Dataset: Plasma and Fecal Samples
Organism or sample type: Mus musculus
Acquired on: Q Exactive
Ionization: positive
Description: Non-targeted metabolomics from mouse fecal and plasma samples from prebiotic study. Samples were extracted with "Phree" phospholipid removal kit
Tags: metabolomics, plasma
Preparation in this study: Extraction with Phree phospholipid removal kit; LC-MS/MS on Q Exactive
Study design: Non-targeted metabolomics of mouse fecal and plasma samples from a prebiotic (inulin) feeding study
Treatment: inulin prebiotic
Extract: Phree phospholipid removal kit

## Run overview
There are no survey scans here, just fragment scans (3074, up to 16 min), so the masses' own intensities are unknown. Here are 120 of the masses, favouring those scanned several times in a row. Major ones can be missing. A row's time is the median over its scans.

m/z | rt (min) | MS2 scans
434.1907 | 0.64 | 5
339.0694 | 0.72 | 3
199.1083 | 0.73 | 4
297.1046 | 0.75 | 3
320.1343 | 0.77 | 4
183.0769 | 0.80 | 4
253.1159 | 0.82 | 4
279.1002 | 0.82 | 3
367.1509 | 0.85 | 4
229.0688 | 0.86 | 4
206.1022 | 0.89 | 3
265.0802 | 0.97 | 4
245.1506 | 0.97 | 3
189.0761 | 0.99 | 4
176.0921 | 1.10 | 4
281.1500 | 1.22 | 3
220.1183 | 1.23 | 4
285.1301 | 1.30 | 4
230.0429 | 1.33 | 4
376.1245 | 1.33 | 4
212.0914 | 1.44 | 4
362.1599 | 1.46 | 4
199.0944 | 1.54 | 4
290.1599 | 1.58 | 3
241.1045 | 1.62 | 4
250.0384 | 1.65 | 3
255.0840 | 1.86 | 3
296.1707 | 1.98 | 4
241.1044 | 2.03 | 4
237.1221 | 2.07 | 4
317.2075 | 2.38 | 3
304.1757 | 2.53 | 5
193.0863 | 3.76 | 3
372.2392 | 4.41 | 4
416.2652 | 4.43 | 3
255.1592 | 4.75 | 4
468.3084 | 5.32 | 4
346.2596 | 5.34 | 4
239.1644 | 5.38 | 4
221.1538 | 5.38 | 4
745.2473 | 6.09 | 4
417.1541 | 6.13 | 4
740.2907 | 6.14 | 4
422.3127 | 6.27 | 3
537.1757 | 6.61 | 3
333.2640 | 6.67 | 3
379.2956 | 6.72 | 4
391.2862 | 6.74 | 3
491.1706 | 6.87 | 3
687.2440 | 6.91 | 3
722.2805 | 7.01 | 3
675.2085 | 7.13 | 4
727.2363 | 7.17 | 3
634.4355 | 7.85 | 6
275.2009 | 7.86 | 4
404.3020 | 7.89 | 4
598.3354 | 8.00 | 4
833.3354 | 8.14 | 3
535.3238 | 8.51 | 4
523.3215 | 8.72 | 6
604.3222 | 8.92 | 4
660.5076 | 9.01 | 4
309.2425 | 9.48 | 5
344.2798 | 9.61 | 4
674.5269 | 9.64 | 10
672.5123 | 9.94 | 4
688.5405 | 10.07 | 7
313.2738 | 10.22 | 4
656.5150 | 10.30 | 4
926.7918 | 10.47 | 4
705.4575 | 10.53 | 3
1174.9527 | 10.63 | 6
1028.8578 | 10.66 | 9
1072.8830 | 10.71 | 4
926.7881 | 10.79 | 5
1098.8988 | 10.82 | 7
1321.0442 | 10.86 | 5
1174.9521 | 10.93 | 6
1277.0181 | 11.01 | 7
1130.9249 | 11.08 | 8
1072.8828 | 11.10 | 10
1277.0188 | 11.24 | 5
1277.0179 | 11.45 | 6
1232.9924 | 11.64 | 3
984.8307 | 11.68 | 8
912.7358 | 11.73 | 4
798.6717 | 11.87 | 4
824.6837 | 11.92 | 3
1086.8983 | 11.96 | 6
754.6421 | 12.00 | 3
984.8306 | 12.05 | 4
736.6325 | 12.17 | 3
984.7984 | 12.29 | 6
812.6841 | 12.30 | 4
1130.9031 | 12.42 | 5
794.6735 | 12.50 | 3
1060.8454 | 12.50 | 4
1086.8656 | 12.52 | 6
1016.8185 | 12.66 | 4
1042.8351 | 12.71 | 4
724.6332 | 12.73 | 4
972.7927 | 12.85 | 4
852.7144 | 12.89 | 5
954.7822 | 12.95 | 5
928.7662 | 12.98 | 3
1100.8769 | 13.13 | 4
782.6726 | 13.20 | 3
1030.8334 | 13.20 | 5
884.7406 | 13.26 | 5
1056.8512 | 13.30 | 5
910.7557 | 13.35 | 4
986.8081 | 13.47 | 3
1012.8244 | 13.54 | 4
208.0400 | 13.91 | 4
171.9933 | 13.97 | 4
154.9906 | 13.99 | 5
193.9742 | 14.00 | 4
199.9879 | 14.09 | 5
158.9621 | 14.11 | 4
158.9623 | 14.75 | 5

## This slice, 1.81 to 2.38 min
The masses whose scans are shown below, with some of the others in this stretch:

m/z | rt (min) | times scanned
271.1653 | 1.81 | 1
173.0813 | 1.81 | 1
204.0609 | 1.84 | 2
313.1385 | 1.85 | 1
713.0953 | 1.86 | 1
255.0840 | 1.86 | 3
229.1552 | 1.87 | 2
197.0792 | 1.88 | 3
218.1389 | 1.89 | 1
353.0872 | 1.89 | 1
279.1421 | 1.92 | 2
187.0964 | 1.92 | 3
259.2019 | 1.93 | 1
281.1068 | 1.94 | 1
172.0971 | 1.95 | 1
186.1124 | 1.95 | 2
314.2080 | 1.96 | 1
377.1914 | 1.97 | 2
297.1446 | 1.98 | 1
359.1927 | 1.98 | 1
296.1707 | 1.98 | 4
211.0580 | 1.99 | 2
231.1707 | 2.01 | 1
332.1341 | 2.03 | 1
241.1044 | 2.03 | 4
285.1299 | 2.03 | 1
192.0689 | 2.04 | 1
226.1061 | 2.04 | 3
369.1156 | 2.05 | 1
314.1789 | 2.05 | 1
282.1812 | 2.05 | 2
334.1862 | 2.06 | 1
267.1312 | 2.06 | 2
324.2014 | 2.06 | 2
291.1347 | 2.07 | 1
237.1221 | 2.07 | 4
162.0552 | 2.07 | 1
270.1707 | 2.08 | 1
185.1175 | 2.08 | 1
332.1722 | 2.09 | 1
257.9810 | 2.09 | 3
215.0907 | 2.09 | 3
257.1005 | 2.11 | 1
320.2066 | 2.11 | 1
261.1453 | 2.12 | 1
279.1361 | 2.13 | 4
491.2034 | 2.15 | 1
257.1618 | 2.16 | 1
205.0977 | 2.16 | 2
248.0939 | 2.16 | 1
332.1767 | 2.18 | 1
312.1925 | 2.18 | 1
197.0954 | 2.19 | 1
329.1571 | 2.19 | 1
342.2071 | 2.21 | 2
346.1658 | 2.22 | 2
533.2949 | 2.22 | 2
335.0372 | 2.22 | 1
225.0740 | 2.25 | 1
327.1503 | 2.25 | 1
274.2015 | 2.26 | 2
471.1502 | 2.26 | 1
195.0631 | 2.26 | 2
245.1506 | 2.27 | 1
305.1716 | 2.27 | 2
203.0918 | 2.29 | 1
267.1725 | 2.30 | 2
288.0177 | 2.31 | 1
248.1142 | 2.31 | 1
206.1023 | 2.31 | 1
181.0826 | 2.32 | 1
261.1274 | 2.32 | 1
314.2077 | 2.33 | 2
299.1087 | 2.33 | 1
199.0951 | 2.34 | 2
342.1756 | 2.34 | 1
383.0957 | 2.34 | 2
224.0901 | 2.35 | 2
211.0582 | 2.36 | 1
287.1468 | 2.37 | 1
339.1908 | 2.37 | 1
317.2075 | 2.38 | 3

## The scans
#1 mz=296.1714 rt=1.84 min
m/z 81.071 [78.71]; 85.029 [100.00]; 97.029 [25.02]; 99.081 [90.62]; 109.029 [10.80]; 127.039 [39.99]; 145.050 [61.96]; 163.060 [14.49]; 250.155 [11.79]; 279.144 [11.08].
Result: Likely formula C12H22O7 ([M+NH4]+, ion C12H26NO7+). Likely class: Organooxygen compounds.
Annotated peaks: 279.144 C12H23O7+ | 163.060 C6H11O5+ | 145.050 C6H9O4+ | 127.039 C6H7O3+ | 109.029 C6H5O2+ | 99.081 C6H11O+ | 97.029 C5H5O2+ | 85.029 C4H5O2+ | 81.071 C6H9+
Chance of each structure for C12H22O7 [M+NH4]+: 0.06 OCC1OC(OC2CCC(O)CC2)C(O)C(O)C1O | 0.04 OCC1OC(OC2CCCCC2O)C(O)C(O)C1O (in silico) | 0.90 none of these

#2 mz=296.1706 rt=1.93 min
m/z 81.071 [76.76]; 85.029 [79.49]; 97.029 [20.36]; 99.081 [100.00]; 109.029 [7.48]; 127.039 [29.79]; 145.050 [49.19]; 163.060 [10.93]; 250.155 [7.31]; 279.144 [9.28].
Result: Likely formula C12H22O7 ([M+NH4]+, ion C12H26NO7+).
Annotated peaks: 279.144 C12H23O7+ | 163.060 C6H11O5+ | 145.050 C6H9O4+ | 127.039 C6H7O3+ | 109.029 C6H5O2+ | 99.081 C6H11O+ | 97.029 C5H5O2+ | 85.029 C4H5O2+ | 81.071 C6H9+
Chance of each structure for C12H22O7 [M+NH4]+: 0.06 OCC1OC(OC2CCC(O)CC2)C(O)C(O)C1O | 0.04 OCC1OC(OC2CCCCC2O)C(O)C(O)C1O (in silico) | 0.90 none of these

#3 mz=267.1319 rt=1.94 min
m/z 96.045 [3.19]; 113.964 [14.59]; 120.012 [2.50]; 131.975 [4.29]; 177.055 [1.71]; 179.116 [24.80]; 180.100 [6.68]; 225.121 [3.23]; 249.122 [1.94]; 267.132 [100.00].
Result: Likely formula C11H20N2O4 ([M+Na]+, ion C11H20N2NaO4+). Likely class: Carboxylic acids and derivatives.
Annotated peaks: 267.132 C11H20N2NaO4+ (precursor) | 249.122 C11H18N2NaO3+ | 225.121 C9H18N2NaO3+ | 180.100 C8H15NNaO2+ | 179.116 C8H16N2NaO+ | 96.045 C5H6NO+
Chance of each structure for C11H20N2O4 [M+Na]+: 0.07 CC(=O)NCCCCCC(NC(C)=O)C(=O)O (in silico) | 0.05 CC(=O)NC(CCCCN(C)C(C)=O)C(=O)O (in silico) | 0.88 none of these

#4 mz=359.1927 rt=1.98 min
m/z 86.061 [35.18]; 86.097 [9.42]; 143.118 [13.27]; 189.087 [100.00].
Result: Likely formula C15H26N4O6 ([M+H]+, ion C15H27N4O6+). Likely class: Carboxylic acids and derivatives.
Annotated peaks: 189.087 C7H13N2O4+ | 143.118 C7H15N2O+ | 86.097 C5H12N+ | 86.061 C4H8NO+
Chance of each structure for C15H26N4O6 [M+H]+: 0.10 CC(C)CC(NC(=O)CN)C(=O)N1CC(O)CC1C(=O)NCC(=O)O (in silico) | 0.04 CCC(C)C(NC(=O)CN)C(=O)N1CC(O)CC1C(=O)NCC(=O)O (in silico) | 0.86 none of these

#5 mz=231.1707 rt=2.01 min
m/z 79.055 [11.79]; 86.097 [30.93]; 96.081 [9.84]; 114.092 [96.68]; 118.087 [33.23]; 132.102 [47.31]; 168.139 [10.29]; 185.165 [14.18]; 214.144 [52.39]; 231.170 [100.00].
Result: Likely formula C11H22N2O3 ([M+H]+, ion C11H23N2O3+). Likely class: Carboxylic acids and derivatives.
Annotated peaks: 231.170 C11H23N2O3+ (precursor) | 214.144 C11H20NO3+ | 185.165 C10H21N2O+ | 168.139 C10H18NO+ | 132.102 C6H14NO2+ | 118.087 C5H12NO2+ | 114.092 C6H12NO+ | 96.081 C6H10N+ | 86.097 C5H12N+ | 79.055 C6H7+
Chance of each structure for C11H22N2O3 [M+H]+: 0.47 2-(6-aminohexanoylamino)-3-methylbutanoic acid, CC(C)C(NC(=O)CCCCCN)C(=O)O | 0.07 2-(6-aminohexanoylamino)pentanoic acid, CCCC(NC(=O)CCCCCN)C(=O)O | 0.46 none of these

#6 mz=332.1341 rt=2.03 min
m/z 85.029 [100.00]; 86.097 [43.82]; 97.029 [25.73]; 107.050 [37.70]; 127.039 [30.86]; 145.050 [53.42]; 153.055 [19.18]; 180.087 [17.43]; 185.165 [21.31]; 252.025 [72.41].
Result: The ion is C14H22NO8+. Likely class: Organooxygen compounds.
Annotated peaks: 180.087 C6H14NO5+ | 153.055 C8H9O3+ | 145.050 C6H9O4+ | 127.039 C6H7O3+ | 107.050 C7H7O+ | 97.029 C5H5O2+ | 85.029 C4H5O2+

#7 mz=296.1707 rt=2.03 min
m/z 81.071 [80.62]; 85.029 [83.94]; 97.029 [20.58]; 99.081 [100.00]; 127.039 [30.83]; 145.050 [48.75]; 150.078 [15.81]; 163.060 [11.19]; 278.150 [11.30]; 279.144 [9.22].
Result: Likely formula C12H22O7 ([M+NH4]+, ion C12H26NO7+). Likely class: Organooxygen compounds.
Annotated peaks: 279.144 C12H23O7+ | 163.060 C6H11O5+ | 145.050 C6H9O4+ | 127.039 C6H7O3+ | 99.081 C6H11O+ | 97.029 C5H5O2+ | 85.029 C4H5O2+ | 81.071 C6H9+
Chance of each structure for C12H22O7 [M+NH4]+: 0.06 OCC1OC(OC2CCC(O)CC2)C(O)C(O)C1O | 0.04 OCC1OC(OC2CCCCC2O)C(O)C(O)C1O (in silico) | 0.90 none of these

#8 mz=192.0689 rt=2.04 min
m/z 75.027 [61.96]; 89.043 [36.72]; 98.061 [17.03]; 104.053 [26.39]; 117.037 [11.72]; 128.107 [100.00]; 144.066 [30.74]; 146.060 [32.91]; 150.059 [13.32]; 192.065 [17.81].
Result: Likely formula C7H13NO3S ([M+H]+, ion C7H14NO3S+). Likely class: Carboxylic acids and derivatives.
Annotated peaks: 150.059 C5H12NO2S+ | 144.066 C6H10NO3+ | 128.107 C7H14NO+ | 117.037 C5H9OS+ | 104.053 C4H10NS+ | 98.061 C5H8NO+ | 89.043 C4H9S+ | 75.027 C3H7S+

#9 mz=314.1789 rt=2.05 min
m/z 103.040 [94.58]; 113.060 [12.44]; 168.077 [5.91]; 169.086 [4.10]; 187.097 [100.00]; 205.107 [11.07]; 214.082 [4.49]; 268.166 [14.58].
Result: Fragments with one fitting formula: 113.060 C6H9O2+, 103.040 C4H7O3+.

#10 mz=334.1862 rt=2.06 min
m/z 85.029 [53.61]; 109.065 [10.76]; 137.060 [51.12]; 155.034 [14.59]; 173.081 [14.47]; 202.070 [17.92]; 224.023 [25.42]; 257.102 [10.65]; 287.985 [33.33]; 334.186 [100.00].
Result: Ion formula probably C15H28NO7+.
Annotated peaks: 334.186 C15H28NO7+ (precursor) | 257.102 C12H17O6+ | 173.081 C8H13O4+ | 155.034 C7H7O4+ | 137.060 C8H9O2+ | 109.065 C7H9O+ | 85.029 C4H5O2+

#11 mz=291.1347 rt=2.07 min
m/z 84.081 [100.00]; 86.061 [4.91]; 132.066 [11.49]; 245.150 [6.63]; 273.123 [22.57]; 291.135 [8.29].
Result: The ion is C15H19N2O4+.
Annotated peaks: 291.135 C15H19N2O4+ (precursor) | 273.123 C15H17N2O3+ | 132.066 C5H10NO3+ | 86.061 C4H8NO+ | 84.081 C5H10N+

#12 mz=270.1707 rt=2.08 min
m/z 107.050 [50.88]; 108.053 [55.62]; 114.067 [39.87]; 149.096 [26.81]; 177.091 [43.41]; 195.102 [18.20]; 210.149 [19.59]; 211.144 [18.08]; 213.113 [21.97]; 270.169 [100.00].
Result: Fragments with one fitting formula: 149.096 C10H13O+, 107.050 C7H7O+.

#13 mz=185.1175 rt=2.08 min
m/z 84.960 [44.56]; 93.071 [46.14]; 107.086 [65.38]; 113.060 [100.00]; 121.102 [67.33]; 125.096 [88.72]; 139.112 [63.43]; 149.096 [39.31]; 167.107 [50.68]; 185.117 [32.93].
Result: The ion is C10H17O3+.
Annotated peaks: 185.117 C10H17O3+ (precursor) | 167.107 C10H15O2+ | 149.096 C10H13O+ | 139.112 C9H15O+ | 125.096 C8H13O+ | 121.102 C9H13+ | 113.060 C6H9O2+ | 107.086 C8H11+ | 93.071 C7H9+

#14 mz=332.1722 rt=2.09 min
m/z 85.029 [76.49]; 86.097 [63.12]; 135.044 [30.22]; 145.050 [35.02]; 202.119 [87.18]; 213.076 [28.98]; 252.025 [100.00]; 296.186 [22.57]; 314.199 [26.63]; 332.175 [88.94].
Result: Fragments with one fitting formula: 86.097 C5H12N+, 85.029 C4H5O2+. Often a marker: 86.097 (leucine or isoleucine immonium); isomers are possible.

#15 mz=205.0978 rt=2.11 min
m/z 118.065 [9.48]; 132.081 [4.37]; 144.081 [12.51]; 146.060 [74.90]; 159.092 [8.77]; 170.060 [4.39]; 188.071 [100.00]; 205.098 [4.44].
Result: Putatively Tryptophan (C11H12N2O2, [M+H]+): c1ccc2[nH]cc(CC(N)C(=O)O)c2c1 The spectrum does not separate it from O=C(O)CNCc1c[nH]c2ccccc12. Compound class: Organoheterocyclic compounds > Indoles and derivatives.
Annotated peaks: 205.098 C11H13N2O2+ (precursor) | 188.071 C11H10NO2+ | 170.060 C11H8NO+ | 159.092 C10H11N2+ | 146.060 C9H8NO+ | 144.081 C10H10N+ | 132.081 C9H10N+ | 118.065 C8H8N+

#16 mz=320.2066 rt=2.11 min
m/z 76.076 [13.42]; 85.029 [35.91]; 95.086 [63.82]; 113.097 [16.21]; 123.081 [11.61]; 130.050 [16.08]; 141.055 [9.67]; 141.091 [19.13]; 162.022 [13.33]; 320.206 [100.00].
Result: Lipid: CAR 8:0;O2 (C15H29NO6, [M+H]+). Only the carbons, unsaturation and extra oxygens of the chain are known.
Annotated peaks: 320.206 C15H30NO6+ (precursor) | 141.091 C8H13O2+ | 141.055 C7H9O3+ | 130.050 C5H8NO3+ | 123.081 C8H11O+ | 113.097 C7H13O+ | 95.086 C7H11+ | 85.029 C4H5O2+ | 76.076 C3H10NO+

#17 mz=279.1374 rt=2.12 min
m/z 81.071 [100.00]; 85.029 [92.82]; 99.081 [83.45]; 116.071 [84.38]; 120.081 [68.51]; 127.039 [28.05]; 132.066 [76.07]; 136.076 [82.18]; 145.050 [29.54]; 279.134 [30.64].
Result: Formula candidates: C11H23N2O4S+, score 0.78. Assuming C11H23N2O4S+: fragments: 145.050 C6H9O4+, 136.076 C8H10NO+, 132.066 C5H10NO3+, 127.039 C6H7O3+, 120.081 C8H10N+, 116.071 C5H10NO2+, 99.081 C6H11O+, 85.029 C4H5O2+, 81.071 C6H9+.

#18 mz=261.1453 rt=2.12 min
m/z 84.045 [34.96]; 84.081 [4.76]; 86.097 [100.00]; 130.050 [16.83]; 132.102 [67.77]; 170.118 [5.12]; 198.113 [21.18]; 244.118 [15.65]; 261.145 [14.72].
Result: [M+H]+ of gamma-Glutamylleucine (C11H20N2O5); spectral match. CC(C)CC(N=C(O)CCC(N)C(=O)O)C(=O)O No standard was run, so an isomer is possible. Compound class: Organic acids and derivatives / Carboxylic acids and derivatives.
Annotated peaks: 261.145 C11H21N2O5+ (precursor) | 244.118 C11H18NO5+ | 198.113 C10H16NO3+ | 170.118 C9H16NO2+ | 132.102 C6H14NO2+ | 130.050 C5H8NO3+ | 86.097 C5H12N+ | 84.045 C4H6NO+

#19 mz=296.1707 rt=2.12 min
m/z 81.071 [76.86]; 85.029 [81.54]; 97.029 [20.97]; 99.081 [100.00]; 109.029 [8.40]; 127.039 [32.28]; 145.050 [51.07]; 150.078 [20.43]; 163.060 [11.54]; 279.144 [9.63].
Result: Likely formula C12H22O7 ([M+NH4]+, ion C12H26NO7+). Likely class: Organooxygen compounds.
Annotated peaks: 279.144 C12H23O7+ | 163.060 C6H11O5+ | 145.050 C6H9O4+ | 127.039 C6H7O3+ | 109.029 C6H5O2+ | 99.081 C6H11O+ | 97.029 C5H5O2+ | 85.029 C4H5O2+ | 81.071 C6H9+
Chance of each structure for C12H22O7 [M+NH4]+: 0.06 OCC1OC(OC2CCC(O)CC2)C(O)C(O)C1O | 0.04 OCC1OC(OC2CCCCC2O)C(O)C(O)C1O (in silico) | 0.90 none of these

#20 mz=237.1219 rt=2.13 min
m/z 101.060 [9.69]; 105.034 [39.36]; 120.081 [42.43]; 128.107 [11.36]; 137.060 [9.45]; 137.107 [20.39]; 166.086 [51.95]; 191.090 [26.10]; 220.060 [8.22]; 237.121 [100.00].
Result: Fragments with one fitting formula: 137.107 C8H13N2+, 128.107 C7H14NO+, 120.081 C8H10N+, 101.060 C5H9O2+. Often a marker: 120.081 (phenylalanine immonium); isomers are possible.

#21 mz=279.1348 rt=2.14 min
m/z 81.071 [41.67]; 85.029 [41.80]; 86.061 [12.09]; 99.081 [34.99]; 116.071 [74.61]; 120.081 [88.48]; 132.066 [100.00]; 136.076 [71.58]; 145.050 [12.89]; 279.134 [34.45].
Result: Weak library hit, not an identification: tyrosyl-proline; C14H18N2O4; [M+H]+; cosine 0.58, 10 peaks. Formula candidates: C14H19N2O4+, score 0.86. If right, neutral C14H18N2O4, [M+H]+. Assuming C14H19N2O4+: assigned ions: 145.050 C6H9O4+, 136.076 C8H10NO+, 132.066 C5H10NO3+, 120.081 C8H10N+, 116.071 C5H10NO2+, 99.081 C6H11O+, 86.061 C4H8NO+, 85.029 C4H5O2+, 81.071 C6H9+.

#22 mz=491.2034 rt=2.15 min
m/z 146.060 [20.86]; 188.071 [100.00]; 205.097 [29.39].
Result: Formula candidates: C24H31N2O9+, score 0.40; C25H35N2O4S2+, score 0.15.

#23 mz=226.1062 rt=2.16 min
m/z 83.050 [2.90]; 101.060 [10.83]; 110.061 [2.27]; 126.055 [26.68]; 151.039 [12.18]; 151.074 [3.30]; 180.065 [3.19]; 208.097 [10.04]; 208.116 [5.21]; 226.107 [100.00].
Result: Mass differences fit H2O to 208.097, C2H6O to 180.065, C2H5NO2 to 151.074. Fragments with one fitting formula: 126.055 C6H8NO2+, 110.061 C6H8NO+, 101.060 C5H9O2+, 83.050 C5H7O+.

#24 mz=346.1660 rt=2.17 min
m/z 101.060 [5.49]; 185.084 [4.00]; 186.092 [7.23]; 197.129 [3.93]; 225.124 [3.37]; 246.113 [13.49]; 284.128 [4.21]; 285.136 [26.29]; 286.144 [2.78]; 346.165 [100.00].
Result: Fragments with one fitting formula: 101.060 C5H9O2+.

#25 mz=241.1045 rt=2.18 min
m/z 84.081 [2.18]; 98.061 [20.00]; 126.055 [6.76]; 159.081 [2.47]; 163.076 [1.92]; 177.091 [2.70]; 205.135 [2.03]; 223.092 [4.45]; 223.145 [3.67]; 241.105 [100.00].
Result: Unknown.

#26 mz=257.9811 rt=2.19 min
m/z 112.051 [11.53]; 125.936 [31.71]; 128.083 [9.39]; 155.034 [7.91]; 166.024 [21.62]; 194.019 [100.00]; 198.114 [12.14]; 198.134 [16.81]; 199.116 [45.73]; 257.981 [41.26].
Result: No annotation.

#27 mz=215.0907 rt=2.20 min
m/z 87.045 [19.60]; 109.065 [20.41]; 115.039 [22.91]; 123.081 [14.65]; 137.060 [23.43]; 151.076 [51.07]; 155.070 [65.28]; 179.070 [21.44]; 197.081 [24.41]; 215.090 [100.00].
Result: Mass differences fit H2O to 197.081, 2 H2O to 179.070, C2H4O2 to 155.070, CH2O2 + H2O to 151.076. Fragments with one fitting formula: 123.081 C8H11O+, 115.039 C5H7O3+, 109.065 C7H9O+, 87.045 C4H7O2+.

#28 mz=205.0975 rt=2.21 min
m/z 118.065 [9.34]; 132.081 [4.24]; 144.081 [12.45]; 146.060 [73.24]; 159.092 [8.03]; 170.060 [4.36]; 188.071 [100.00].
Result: Neutral formula C11H12N2O2 ([M+H]+); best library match Tryptophan, SMILES NC(Cc1c[nH]c2ccccc12)C(=O)O. Ambiguous: O=C(O)CNCc1c[nH]c2ccccc12 fits too.
Annotated peaks: 188.071 C11H10NO2+ | 170.060 C11H8NO+ | 159.092 C10H11N2+ | 146.060 C9H8NO+ | 144.081 C10H10N+ | 132.081 C9H10N+ | 118.065 C8H8N+

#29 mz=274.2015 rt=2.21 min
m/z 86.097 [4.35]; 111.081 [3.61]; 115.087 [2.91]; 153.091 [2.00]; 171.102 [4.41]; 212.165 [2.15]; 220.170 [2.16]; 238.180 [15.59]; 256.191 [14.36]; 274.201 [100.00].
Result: Ion formula probably C14H28NO4+.
Annotated peaks: 274.201 C14H28NO4+ (precursor) | 256.191 C14H26NO3+ | 238.180 C14H24NO2+ | 220.170 C14H22NO+ | 212.165 C12H22NO2+ | 171.102 C9H15O3+ | 111.081 C7H11O+ | 86.097 C5H12N+

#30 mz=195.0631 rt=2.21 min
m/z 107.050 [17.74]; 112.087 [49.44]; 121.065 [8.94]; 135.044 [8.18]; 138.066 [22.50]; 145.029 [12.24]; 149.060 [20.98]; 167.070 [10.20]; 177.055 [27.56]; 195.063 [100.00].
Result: Ion formula probably C8H12NaO4+. This spectrum alone may not be enough to confirm it.

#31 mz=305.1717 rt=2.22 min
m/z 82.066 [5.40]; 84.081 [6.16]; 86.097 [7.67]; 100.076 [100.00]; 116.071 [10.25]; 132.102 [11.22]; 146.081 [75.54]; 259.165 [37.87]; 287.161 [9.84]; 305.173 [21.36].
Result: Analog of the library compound (CC(NC(C(=O)O)C(C)O)C(=O)O); mass difference +113.0841, +C6H11NO. (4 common, 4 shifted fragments) Likely C13H24N2O6, observed as [M+H]+. The link is tentative.
Annotated peaks: 305.173 C13H25N2O6+ (precursor) | 287.161 C13H23N2O5+ | 259.165 C12H23N2O4+ | 146.081 C6H12NO3+ | 100.076 C5H10NO+ | 84.081 C5H10N+ | 82.066 C5H8N+

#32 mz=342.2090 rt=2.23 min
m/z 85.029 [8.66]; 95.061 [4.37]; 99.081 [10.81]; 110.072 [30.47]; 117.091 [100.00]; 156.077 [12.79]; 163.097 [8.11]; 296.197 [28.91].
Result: Fragments with one fitting formula: 117.091 C6H13O2+, 99.081 C6H11O+, 85.029 C4H5O2+.

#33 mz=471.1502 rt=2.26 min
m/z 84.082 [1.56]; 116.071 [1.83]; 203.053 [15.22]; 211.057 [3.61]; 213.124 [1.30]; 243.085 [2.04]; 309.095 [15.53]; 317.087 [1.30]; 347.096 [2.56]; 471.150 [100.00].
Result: Fragments with one fitting formula: 116.071 C5H10NO2+, 84.082 C5H10N+.

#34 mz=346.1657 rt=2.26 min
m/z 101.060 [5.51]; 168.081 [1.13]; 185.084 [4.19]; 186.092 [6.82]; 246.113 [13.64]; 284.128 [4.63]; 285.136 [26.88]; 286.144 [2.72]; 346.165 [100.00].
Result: Precursor ion composition C19H24NO5+; no structure assigned.
Annotated peaks: 346.165 C19H24NO5+ (precursor) | 286.144 C17H20NO3+ | 285.136 C17H19NO3+• | 284.128 C17H18NO3+ | 246.113 C14H16NO3+ | 186.092 C12H12NO+ | 185.084 C12H11NO+• | 168.081 C12H10N+ | 101.060 C5H9O2+

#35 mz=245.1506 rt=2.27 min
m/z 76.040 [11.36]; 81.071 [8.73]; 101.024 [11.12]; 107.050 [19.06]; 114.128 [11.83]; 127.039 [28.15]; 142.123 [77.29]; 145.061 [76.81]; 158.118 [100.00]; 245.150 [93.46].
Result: Likely formula C11H20N2O4 ([M+H]+, ion C11H21N2O4+).
Annotated peaks: 245.150 C11H21N2O4+ (precursor) | 158.118 C8H16NO2+ | 145.061 C5H9N2O3+ | 142.123 C8H16NO+ | 127.039 C6H7O3+ | 114.128 C7H16N+ | 107.050 C7H7O+ | 101.024 C4H5O3+ | 81.071 C6H9+ | 76.040 C2H6NO2+

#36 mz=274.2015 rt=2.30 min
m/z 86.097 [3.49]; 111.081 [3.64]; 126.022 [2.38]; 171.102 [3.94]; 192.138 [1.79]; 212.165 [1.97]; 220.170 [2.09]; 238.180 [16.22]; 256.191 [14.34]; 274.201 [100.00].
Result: Likely formula C14H27NO4 ([M+H]+, ion C14H28NO4+).
Annotated peaks: 274.201 C14H28NO4+ (precursor) | 256.191 C14H26NO3+ | 238.180 C14H24NO2+ | 220.170 C14H22NO+ | 212.165 C12H22NO2+ | 192.138 C12H18NO+ | 171.102 C9H15O3+ | 111.081 C7H11O+ | 86.097 C5H12N+

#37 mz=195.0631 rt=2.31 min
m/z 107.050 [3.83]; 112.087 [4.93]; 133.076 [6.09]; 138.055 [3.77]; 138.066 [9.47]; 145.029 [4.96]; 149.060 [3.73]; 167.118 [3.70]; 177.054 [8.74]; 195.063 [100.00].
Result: Fragments with one fitting formula: 138.066 C6H8N3O+, 138.055 C7H8NO2+.

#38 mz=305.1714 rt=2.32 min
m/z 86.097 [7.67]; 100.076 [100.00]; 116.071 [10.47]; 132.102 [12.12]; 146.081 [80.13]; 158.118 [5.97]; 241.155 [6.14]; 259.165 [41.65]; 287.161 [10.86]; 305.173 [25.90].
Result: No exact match. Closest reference: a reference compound, CC(NC(C(=O)O)C(C)O)C(=O)O ([M+H]+ 192.0866), shifted by +113.0841 (+C6H11NO). (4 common, 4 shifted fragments) Likely C13H24N2O6, observed as [M+H]+. The link is tentative.
Annotated peaks: 305.173 C13H25N2O6+ (precursor) | 287.161 C13H23N2O5+ | 259.165 C12H23N2O4+ | 241.155 C12H21N2O3+ | 146.081 C6H12NO3+ | 100.076 C5H10NO+

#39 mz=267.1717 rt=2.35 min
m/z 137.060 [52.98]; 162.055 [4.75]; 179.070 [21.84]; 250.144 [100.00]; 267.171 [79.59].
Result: Likely COc1cc(CCC(=O)NCCCCN)ccc1O (C14H22N2O3, [M+H]+). Likely class: Phenols.
Annotated peaks: 267.171 C14H23N2O3+ (precursor) | 250.144 C14H20NO3+ | 179.070 C10H11O3+ (*C(=O)CCc1ccc(O)c(OC)c1) | 137.060 C8H9O2+ (*Cc1ccc(O)c(OC)c1)
Chance of each structure for C14H22N2O3 [M+H]+: 0.70 COc1cc(CCC(=O)NCCCCN)ccc1O | 0.30 none of these

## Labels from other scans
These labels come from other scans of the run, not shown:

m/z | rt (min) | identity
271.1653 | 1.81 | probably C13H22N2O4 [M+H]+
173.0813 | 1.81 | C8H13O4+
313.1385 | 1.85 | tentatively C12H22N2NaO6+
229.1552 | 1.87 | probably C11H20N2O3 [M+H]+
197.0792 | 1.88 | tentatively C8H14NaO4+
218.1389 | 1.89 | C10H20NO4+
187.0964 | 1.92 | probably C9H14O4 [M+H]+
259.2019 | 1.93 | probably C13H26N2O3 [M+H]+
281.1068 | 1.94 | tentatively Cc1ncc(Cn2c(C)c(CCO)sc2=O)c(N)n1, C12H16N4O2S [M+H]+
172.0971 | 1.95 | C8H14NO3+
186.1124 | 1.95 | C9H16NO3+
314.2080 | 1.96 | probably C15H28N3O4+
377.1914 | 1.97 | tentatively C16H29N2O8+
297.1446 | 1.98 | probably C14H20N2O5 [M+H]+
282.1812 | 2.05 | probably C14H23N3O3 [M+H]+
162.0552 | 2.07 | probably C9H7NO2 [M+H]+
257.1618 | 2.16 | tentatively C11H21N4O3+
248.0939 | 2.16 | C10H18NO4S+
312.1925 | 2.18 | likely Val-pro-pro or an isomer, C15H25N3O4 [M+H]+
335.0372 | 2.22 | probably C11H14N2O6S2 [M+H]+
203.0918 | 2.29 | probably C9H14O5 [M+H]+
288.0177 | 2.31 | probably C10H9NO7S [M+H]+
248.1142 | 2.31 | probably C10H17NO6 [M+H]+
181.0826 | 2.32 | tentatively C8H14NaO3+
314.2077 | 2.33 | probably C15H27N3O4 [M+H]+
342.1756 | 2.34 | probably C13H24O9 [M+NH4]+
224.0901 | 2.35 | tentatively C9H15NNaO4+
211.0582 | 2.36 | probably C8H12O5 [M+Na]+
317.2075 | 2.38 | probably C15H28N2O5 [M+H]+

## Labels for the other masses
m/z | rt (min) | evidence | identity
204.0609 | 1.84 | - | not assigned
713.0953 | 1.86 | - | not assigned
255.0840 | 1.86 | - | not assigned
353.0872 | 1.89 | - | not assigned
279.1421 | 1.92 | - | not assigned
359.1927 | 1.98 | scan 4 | probably C15H26N4O6 [M+H]+
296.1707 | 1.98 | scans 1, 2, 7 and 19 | probably C12H22O7 [M+NH4]+
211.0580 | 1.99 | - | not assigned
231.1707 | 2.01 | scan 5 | probably C11H22N2O3 [M+H]+
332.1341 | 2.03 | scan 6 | C14H22NO8+
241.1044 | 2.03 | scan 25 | not assigned
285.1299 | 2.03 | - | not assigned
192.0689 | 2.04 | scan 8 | probably C7H13NO3S [M+H]+
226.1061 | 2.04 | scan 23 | not assigned
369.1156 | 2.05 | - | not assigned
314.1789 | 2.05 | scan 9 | not assigned
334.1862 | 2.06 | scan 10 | tentatively C15H28NO7+
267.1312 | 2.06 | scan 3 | probably C11H20N2O4 [M+Na]+
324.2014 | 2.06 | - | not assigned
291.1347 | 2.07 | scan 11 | C15H19N2O4+
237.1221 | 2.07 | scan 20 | not assigned
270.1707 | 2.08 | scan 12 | not assigned
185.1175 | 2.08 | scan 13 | C10H17O3+
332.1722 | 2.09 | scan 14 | not assigned
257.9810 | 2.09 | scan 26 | not assigned
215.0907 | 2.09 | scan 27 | not assigned
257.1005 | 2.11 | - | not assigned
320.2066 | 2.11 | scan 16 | CAR 8:0;O2, C15H29NO6 [M+H]+
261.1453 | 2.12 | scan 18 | putatively gamma-Glutamylleucine or an isomer, C11H20N2O5 [M+H]+
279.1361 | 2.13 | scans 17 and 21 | not assigned
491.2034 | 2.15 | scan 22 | not assigned
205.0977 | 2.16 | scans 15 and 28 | putatively Tryptophan or an isomer, C11H12N2O2 [M+H]+
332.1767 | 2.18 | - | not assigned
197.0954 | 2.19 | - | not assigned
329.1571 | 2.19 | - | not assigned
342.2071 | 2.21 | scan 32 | not assigned
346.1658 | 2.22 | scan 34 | C19H24NO5+
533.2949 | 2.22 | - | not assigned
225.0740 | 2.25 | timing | probably [M+Na]+ of the molecule that gives 203.0918 (C9H14O5)
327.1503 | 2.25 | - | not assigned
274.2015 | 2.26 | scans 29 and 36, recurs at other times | probably C14H27NO4 [M+H]+ (perhaps background, or a peak's tail)
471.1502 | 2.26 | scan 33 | not assigned
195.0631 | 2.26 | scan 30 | tentatively C8H12NaO4+
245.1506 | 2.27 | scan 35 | probably C11H20N2O4 [M+H]+
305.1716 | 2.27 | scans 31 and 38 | probably C13H24N2O6 [M+H]+
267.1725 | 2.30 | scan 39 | likely COc1cc(CCC(=O)NCCCCN)ccc1O, C14H22N2O3 [M+H]+
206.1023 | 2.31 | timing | probably [M+NH4]+ of the molecule that gives 211.0582 (C8H12O5)
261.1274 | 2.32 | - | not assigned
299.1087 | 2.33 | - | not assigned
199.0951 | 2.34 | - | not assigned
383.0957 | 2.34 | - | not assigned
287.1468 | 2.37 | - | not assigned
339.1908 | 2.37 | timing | probably [M+Na]+ of the molecule that gives 317.2075 (C15H28N2O5)

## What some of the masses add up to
- At 2.29 min, 2 masses probably come from one molecule, C9H14O5: 203.0918 [M+H]+ and 225.0740 [M+Na]+.
- At 2.36 min, 2 masses probably come from one molecule, C8H12O5: 211.0582 [M+Na]+ and 206.1023 [M+NH4]+.
- At 2.38 min, 2 masses probably come from one molecule, C15H28N2O5: 317.2075 [M+H]+ and 339.1908 [M+Na]+.